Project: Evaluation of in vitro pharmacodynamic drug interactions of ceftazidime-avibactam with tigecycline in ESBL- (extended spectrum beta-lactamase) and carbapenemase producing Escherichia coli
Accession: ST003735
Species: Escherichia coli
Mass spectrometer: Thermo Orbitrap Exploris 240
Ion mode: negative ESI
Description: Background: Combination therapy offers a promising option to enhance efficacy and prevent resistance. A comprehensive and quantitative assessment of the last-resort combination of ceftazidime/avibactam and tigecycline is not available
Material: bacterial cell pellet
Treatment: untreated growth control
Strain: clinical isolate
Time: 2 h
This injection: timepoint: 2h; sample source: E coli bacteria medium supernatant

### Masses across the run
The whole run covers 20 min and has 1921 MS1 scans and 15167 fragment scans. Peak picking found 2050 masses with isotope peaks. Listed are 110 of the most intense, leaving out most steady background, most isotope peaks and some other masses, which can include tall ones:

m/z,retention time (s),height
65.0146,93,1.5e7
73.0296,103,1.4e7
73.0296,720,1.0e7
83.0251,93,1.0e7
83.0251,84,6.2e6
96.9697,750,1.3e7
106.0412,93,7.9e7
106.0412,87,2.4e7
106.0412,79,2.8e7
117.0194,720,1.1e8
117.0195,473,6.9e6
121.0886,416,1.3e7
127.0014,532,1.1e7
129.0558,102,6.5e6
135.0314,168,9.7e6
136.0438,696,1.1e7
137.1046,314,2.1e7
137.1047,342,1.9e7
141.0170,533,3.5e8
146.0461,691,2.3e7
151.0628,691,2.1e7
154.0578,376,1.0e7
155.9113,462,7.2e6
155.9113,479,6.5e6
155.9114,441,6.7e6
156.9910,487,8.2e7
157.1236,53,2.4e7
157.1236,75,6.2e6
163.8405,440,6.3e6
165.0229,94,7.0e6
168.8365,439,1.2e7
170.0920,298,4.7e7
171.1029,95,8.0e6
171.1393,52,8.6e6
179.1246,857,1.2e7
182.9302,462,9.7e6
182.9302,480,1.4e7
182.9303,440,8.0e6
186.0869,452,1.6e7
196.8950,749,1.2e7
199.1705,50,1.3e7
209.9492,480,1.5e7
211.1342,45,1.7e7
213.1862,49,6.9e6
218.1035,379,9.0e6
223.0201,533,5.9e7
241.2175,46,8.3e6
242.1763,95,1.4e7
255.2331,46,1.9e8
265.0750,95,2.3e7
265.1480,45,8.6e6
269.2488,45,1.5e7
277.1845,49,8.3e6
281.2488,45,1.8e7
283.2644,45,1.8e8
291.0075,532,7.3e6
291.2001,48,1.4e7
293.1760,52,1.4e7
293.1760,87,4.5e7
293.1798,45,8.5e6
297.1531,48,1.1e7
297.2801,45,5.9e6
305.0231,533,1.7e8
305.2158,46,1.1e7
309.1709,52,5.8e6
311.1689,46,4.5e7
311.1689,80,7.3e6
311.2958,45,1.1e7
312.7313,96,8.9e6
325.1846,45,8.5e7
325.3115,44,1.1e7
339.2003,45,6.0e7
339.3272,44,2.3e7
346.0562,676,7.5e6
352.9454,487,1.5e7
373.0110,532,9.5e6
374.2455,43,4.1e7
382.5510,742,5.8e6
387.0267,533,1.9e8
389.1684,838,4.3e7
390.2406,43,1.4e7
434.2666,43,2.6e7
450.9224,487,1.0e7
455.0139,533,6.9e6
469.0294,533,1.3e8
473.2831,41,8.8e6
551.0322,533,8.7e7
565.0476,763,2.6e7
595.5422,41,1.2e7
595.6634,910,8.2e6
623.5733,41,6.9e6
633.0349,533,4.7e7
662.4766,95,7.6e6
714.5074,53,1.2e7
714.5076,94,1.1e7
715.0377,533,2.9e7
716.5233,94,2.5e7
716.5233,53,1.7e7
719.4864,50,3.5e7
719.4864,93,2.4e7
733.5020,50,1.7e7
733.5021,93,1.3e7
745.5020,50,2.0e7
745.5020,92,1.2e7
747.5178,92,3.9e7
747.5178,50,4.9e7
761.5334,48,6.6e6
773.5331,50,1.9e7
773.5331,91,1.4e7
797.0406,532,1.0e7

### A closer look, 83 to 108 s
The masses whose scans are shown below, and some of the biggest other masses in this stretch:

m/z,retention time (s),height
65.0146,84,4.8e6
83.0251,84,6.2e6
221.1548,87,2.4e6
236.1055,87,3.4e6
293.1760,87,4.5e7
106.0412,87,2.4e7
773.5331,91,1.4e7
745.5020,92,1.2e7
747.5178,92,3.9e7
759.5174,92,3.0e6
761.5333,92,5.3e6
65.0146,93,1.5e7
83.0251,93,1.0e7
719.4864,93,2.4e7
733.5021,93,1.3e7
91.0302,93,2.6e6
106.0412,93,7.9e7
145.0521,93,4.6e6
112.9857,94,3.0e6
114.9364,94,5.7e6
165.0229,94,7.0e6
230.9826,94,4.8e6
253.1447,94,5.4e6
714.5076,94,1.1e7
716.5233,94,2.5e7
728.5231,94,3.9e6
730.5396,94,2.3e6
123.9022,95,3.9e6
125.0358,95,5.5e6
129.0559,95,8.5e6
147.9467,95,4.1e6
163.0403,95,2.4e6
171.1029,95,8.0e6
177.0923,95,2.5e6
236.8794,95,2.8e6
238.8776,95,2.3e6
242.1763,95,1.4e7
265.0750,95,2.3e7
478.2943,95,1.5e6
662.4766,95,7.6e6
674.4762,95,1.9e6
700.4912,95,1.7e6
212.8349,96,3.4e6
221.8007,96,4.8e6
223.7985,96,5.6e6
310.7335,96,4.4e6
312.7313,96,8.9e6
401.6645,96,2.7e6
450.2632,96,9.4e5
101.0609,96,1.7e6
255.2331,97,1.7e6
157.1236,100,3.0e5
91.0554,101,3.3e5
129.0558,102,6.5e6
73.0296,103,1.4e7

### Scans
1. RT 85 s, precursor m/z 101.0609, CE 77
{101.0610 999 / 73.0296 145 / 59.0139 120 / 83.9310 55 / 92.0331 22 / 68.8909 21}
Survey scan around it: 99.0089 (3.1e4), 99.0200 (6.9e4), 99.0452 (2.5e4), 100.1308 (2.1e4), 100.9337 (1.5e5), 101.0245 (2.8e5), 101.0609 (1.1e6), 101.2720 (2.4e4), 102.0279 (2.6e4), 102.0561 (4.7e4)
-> Likely formula C5H10O2 ([M-H]-, ion C5H9O2-). Estimated probability 0.97.
Assigned peaks:
- 59.0139 = C2H3O2- (loss of C3H6)
- 73.0296 = C3H5O2- (loss of C2H4)
- 101.0610 = precursor
Chance of each structure for C5H10O2 [M-H]-:
- 2-methylbutanoate, CCC(C)C(=O)O: 34%
- Pivalic acid, CC(C)(C)C(=O)O: 9%
- Ethyl propionate, CCOC(=O)CC: 6%
- not listed: 51%

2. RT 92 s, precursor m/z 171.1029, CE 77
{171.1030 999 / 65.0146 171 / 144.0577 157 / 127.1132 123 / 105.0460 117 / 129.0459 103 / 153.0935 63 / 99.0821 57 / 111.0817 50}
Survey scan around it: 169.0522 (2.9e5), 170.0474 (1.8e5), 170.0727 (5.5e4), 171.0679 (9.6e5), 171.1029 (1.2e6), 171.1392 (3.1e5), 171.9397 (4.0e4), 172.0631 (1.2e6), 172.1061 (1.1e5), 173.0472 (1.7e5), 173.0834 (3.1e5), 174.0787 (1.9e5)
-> Tentative composition C9H15O3-. The spectrum may be mixed.

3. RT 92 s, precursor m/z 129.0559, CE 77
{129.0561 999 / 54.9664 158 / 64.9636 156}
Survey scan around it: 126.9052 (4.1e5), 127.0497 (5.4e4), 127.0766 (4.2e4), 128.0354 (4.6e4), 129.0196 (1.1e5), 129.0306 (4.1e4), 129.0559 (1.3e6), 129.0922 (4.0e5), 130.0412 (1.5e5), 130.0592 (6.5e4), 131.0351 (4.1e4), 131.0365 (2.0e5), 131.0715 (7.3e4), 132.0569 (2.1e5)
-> The ion is C6H9O3-. Possibly formed in the source.

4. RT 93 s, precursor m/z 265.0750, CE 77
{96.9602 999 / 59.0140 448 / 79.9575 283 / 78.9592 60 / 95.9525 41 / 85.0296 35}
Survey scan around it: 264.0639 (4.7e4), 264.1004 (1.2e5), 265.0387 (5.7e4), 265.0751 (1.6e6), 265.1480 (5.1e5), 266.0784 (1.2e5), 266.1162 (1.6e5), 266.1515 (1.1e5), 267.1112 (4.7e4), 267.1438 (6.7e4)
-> Tentative composition C10H17O6S-. Estimated probability 0.72.
Assigned peaks:
- 59.0140 = C2H3O2-
- 96.9602 = HO4S-

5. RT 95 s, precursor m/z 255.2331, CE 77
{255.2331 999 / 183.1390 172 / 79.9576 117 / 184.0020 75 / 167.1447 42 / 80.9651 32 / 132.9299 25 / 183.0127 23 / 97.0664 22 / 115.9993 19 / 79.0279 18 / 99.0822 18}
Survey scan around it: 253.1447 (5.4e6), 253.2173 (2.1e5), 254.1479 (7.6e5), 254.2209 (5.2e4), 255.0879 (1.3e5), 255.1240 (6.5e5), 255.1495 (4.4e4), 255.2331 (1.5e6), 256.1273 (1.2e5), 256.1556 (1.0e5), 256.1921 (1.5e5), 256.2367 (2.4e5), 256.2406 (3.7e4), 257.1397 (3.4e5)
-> The ion is C16H31O2-. Possibly formed in the source.

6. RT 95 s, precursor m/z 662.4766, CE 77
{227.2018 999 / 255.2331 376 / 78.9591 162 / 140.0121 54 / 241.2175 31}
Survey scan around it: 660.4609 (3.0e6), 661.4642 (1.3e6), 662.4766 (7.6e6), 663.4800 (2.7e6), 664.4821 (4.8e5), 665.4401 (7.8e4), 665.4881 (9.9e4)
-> Level 3: PE 14:0_16:0 | C35H70NO8P | [M-H]-.
Assigned peaks:
- 78.9591 = O3P-
- 140.0121 = C2H7NO4P-
- 227.2018 = C14H27O2-
- 255.2331 = C16H31O2-

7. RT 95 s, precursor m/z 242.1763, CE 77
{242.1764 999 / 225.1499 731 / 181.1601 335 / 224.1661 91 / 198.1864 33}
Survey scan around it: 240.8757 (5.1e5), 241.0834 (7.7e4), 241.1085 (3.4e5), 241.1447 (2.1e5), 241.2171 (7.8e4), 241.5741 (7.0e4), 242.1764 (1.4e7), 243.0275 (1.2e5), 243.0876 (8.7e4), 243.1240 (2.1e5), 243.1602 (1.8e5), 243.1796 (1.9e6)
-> Likely formula C13H25NO3 ([M-H]-, ion C13H24NO3-). Estimated probability 1.00. Class: Fatty Acyls.
Assigned peaks:
- 181.1601 = C12H21O- (loss of CH3NO2)
- 198.1864 = C12H24NO- (loss of CO2)
- 224.1661 = C13H22NO2- (loss of H2O)
- 225.1499 = C13H21O3- (loss of NH3)
- 242.1764 = precursor
Chance of each structure for C13H25NO3 [M-H]-:
- 13-amino-13-oxotridecanoic acid, NC(=O)CCCCCCCCCCCC(=O)O (in silico): 17%
- not listed: 83%

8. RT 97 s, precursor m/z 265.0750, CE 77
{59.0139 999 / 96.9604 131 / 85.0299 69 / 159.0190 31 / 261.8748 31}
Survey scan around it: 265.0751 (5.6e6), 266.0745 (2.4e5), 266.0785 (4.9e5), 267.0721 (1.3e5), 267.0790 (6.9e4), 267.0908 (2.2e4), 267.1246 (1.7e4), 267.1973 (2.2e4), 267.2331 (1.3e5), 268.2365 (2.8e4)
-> Likely formula C10H18O6S ([M-H]-, ion C10H17O6S-). A better scan would help confirm this. Estimated probability 0.72.
Assigned peaks:
- 59.0139 = C2H3O2-
- 85.0299 = C4H5O2-
- 96.9604 = HO4S-

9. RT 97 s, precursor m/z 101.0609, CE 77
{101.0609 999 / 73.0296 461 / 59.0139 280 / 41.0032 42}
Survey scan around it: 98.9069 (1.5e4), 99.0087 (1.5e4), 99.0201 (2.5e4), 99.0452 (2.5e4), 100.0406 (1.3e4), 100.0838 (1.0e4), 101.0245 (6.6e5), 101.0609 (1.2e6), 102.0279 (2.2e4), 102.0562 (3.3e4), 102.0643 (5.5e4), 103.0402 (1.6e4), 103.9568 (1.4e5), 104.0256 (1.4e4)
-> Likely formula C5H10O2 ([M-H]-, ion C5H9O2-). Estimated probability 0.90.
Assigned peaks:
- 41.0032 = C2HO- (loss of C3H8O)
- 59.0139 = C2H3O2- (loss of C3H6)
- 73.0296 = C3H5O2- (loss of C2H4)
- 101.0609 = precursor
Chance of each structure for C5H10O2 [M-H]-:
- 2-methylcyclobutane-1,1-diol, CC1CCC1(O)O: 16%
- Ethyl propionate, CCOC(=O)CC: 3%
- not listed: 81%

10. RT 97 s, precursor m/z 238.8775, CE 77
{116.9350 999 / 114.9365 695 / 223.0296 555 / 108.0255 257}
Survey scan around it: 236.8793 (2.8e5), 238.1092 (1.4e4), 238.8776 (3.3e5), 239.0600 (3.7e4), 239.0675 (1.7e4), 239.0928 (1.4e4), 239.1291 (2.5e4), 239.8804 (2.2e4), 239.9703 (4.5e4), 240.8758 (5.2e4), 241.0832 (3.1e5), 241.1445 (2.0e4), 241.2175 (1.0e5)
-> Likely inorganic or metal-containing ion. Estimated probability 0.80.

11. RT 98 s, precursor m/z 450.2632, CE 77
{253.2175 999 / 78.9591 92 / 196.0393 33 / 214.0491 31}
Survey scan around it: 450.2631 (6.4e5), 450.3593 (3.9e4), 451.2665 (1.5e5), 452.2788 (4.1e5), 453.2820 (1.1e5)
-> Lipid: LPE 16:1 (C21H42NO7P, [M-H]-).
Assigned peaks:
- 78.9591 = O3P-
- 253.2175 = C16H29O2-

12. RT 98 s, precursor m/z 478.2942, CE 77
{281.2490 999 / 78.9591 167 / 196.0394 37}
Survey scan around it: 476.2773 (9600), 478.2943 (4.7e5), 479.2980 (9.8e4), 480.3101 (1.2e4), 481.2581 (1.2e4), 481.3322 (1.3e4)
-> Level 3: LPE 18:1 | C23H46NO7P | [M-H]-.
Assigned peaks:
- 78.9591 = O3P-
- 281.2490 = C18H33O2-

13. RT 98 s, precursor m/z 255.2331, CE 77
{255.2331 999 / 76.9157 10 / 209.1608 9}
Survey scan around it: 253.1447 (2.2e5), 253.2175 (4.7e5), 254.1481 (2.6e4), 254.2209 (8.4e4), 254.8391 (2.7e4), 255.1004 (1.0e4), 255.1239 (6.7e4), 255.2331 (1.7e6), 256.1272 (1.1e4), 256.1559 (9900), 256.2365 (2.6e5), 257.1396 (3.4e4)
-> The ion is C16H31O2-. A better scan would help confirm this.

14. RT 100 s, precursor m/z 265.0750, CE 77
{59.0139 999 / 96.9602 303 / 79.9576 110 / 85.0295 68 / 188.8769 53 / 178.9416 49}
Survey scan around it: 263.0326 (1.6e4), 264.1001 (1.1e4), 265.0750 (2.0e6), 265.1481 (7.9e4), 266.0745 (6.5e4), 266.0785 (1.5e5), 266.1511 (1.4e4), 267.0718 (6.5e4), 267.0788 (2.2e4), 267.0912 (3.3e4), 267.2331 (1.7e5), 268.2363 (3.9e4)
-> Likely formula C10H18O6S ([M-H]-, ion C10H17O6S-). A better scan would help confirm this. Estimated probability 0.72.
Assigned peaks:
- 59.0139 = C2H3O2-
- 85.0295 = C4H5O2-
- 96.9602 = HO4S-

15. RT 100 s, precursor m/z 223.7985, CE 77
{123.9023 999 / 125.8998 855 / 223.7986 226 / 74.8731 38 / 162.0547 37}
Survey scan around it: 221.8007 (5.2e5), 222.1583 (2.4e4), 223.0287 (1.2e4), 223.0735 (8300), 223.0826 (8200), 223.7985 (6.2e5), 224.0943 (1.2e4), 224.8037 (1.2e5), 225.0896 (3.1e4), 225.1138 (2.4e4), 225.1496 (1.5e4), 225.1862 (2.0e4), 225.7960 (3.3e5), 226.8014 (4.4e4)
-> Likely inorganic or metal-containing ion. A better scan would help confirm this. Estimated probability 0.78.

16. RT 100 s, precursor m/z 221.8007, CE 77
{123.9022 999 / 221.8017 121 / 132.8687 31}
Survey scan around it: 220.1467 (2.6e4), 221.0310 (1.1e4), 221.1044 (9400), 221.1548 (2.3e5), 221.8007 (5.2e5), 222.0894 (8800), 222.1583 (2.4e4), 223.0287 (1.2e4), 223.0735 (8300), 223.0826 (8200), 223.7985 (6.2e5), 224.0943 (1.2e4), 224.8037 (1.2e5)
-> Likely inorganic or metal-containing ion. Estimated probability 0.65.

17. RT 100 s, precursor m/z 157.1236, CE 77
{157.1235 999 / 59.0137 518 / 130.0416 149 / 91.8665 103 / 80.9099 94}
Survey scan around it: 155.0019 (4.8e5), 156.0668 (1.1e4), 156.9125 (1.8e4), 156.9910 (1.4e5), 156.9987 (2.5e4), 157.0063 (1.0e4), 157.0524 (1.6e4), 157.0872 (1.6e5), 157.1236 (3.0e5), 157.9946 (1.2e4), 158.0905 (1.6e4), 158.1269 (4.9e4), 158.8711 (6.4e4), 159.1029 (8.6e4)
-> Likely formula C9H18O2 ([M-H]-, ion C9H17O2-). Estimated probability 0.83. The spectrum may be mixed.
Assigned peaks:
- 59.0137 = C2H3O2- (loss of C7H14)
- 157.1235 = precursor
Chance of each structure for C9H18O2 [M-H]-:
- Heptyl acetate, CCCCCCCOC(C)=O: 29%
- not listed: 71%

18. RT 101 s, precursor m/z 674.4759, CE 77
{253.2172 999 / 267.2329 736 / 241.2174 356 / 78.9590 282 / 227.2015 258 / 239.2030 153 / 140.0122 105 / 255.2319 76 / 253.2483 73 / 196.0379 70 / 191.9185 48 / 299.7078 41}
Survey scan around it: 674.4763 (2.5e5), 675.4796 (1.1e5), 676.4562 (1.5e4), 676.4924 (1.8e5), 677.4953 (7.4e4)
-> PE 31:1, C36H70NO8P, [M-H]-; phosphatidylethanolamine by its class-specific fragments.
Assigned peaks:
- 78.9590 = O3P-
- 140.0122 = C2H7NO4P-
- 196.0379 = C5H11NO5P-
- 227.2015 = C14H27O2-
- 241.2174 = C15H29O2-
- 253.2172 = C16H29O2-
- 267.2329 = C17H31O2-

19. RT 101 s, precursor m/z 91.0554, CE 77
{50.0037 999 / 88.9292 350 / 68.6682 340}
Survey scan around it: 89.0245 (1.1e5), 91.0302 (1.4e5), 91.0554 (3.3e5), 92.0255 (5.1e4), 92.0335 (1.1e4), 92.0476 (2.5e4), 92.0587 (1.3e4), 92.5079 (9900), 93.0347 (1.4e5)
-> The ion is C7H7-. Possibly formed in the source.

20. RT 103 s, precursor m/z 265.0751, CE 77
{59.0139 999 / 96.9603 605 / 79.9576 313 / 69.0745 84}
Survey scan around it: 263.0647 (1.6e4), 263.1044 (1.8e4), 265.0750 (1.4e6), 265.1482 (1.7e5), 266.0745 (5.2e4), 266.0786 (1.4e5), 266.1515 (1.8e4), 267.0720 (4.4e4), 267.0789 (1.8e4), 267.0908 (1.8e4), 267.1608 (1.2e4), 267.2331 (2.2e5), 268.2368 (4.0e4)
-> Tentative composition C10H17O6S-. A better scan would help confirm this. Estimated probability 0.89.
Assigned peaks:
- 59.0139 = C2H3O2-
- 96.9603 = HO4S-

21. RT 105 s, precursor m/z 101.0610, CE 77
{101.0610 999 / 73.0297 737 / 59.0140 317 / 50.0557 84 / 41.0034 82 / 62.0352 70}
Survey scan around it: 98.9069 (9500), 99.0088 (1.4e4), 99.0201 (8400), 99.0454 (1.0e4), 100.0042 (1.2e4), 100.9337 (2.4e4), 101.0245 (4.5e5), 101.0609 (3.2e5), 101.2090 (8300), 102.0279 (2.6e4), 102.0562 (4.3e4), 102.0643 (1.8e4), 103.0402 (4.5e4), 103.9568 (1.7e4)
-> Likely formula C5H10O2 ([M-H]-, ion C5H9O2-). Estimated probability 0.90. The spectrum may be mixed.
Assigned peaks:
- 41.0034 = C2HO- (loss of C3H8O)
- 59.0140 = C2H3O2- (loss of C3H6)
- 73.0297 = C3H5O2- (loss of C2H4)
- 101.0610 = precursor
Chance of each structure for C5H10O2 [M-H]-:
- 2-methylcyclobutane-1,1-diol, CC1CCC1(O)O: 16%
- Ethyl propionate, CCOC(=O)CC: 3%
- not listed: 81%

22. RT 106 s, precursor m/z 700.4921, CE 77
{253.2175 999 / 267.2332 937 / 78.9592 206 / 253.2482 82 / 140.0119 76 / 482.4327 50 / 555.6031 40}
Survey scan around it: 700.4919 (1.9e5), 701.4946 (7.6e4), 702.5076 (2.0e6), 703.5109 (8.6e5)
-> Level 3: PE 16:1_17:1 | C38H72NO8P | [M-H]-.
Assigned peaks:
- 78.9592 = O3P-
- 140.0119 = C2H7NO4P-
- 253.2175 = C16H29O2-
- 267.2332 = C17H31O2-

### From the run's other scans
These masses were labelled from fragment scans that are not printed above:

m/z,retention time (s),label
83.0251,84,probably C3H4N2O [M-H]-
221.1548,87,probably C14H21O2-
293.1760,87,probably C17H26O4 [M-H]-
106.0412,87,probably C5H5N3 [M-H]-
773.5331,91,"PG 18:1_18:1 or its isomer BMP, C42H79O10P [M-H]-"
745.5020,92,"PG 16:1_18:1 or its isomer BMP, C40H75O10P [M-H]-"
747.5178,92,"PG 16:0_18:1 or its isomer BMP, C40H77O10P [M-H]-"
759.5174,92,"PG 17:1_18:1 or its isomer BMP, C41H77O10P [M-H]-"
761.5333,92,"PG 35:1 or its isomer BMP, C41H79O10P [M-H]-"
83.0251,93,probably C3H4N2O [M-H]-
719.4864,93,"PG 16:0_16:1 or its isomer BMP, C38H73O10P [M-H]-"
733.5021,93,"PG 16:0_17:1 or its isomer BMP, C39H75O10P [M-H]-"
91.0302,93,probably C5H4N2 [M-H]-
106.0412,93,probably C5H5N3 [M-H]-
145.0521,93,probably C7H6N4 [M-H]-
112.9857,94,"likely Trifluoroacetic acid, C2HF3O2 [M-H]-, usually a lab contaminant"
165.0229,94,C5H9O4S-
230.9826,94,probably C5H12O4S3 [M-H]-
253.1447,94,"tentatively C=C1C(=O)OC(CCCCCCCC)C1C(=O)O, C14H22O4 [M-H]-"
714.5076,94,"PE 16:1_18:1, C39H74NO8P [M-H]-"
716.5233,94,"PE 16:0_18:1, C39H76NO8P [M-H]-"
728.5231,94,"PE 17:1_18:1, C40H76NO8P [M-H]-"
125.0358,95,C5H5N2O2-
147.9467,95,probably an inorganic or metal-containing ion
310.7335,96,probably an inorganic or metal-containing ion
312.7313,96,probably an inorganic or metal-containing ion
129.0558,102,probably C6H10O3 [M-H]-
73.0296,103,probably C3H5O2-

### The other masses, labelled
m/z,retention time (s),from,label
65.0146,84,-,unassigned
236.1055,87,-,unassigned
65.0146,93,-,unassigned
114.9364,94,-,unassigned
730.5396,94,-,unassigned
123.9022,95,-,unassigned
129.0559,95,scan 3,probably C6H9O3-
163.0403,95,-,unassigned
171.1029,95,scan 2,tentatively C9H15O3- (the spectrum may be mixed)
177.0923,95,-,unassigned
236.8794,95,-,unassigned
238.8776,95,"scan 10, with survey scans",probably an isotope peak of 236.8794
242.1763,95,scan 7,probably C13H25NO3 [M-H]-
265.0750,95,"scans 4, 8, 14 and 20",probably C10H18O6S [M-H]-
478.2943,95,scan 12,"LPE 18:1, C23H46NO7P [M-H]-"
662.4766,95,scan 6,"PE 14:0_16:0, C35H70NO8P [M-H]-"
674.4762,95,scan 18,"PE 31:1, C36H70NO8P [M-H]-"
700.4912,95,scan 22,"PE 16:1_17:1, C38H72NO8P [M-H]-"
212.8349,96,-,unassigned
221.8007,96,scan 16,probably an inorganic or metal-containing ion
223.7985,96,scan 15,probably an inorganic or metal-containing ion
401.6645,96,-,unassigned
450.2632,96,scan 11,"LPE 16:1, C21H42NO7P [M-H]-"
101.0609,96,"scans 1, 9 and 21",probably C5H10O2 [M-H]-
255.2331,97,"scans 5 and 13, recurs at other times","probably C16H31O2- (perhaps background, or a peak's tail)"
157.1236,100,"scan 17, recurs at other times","probably C9H18O2 [M-H]- (the spectrum may be mixed) (perhaps background, or a peak's tail)"
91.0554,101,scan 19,probably C7H7-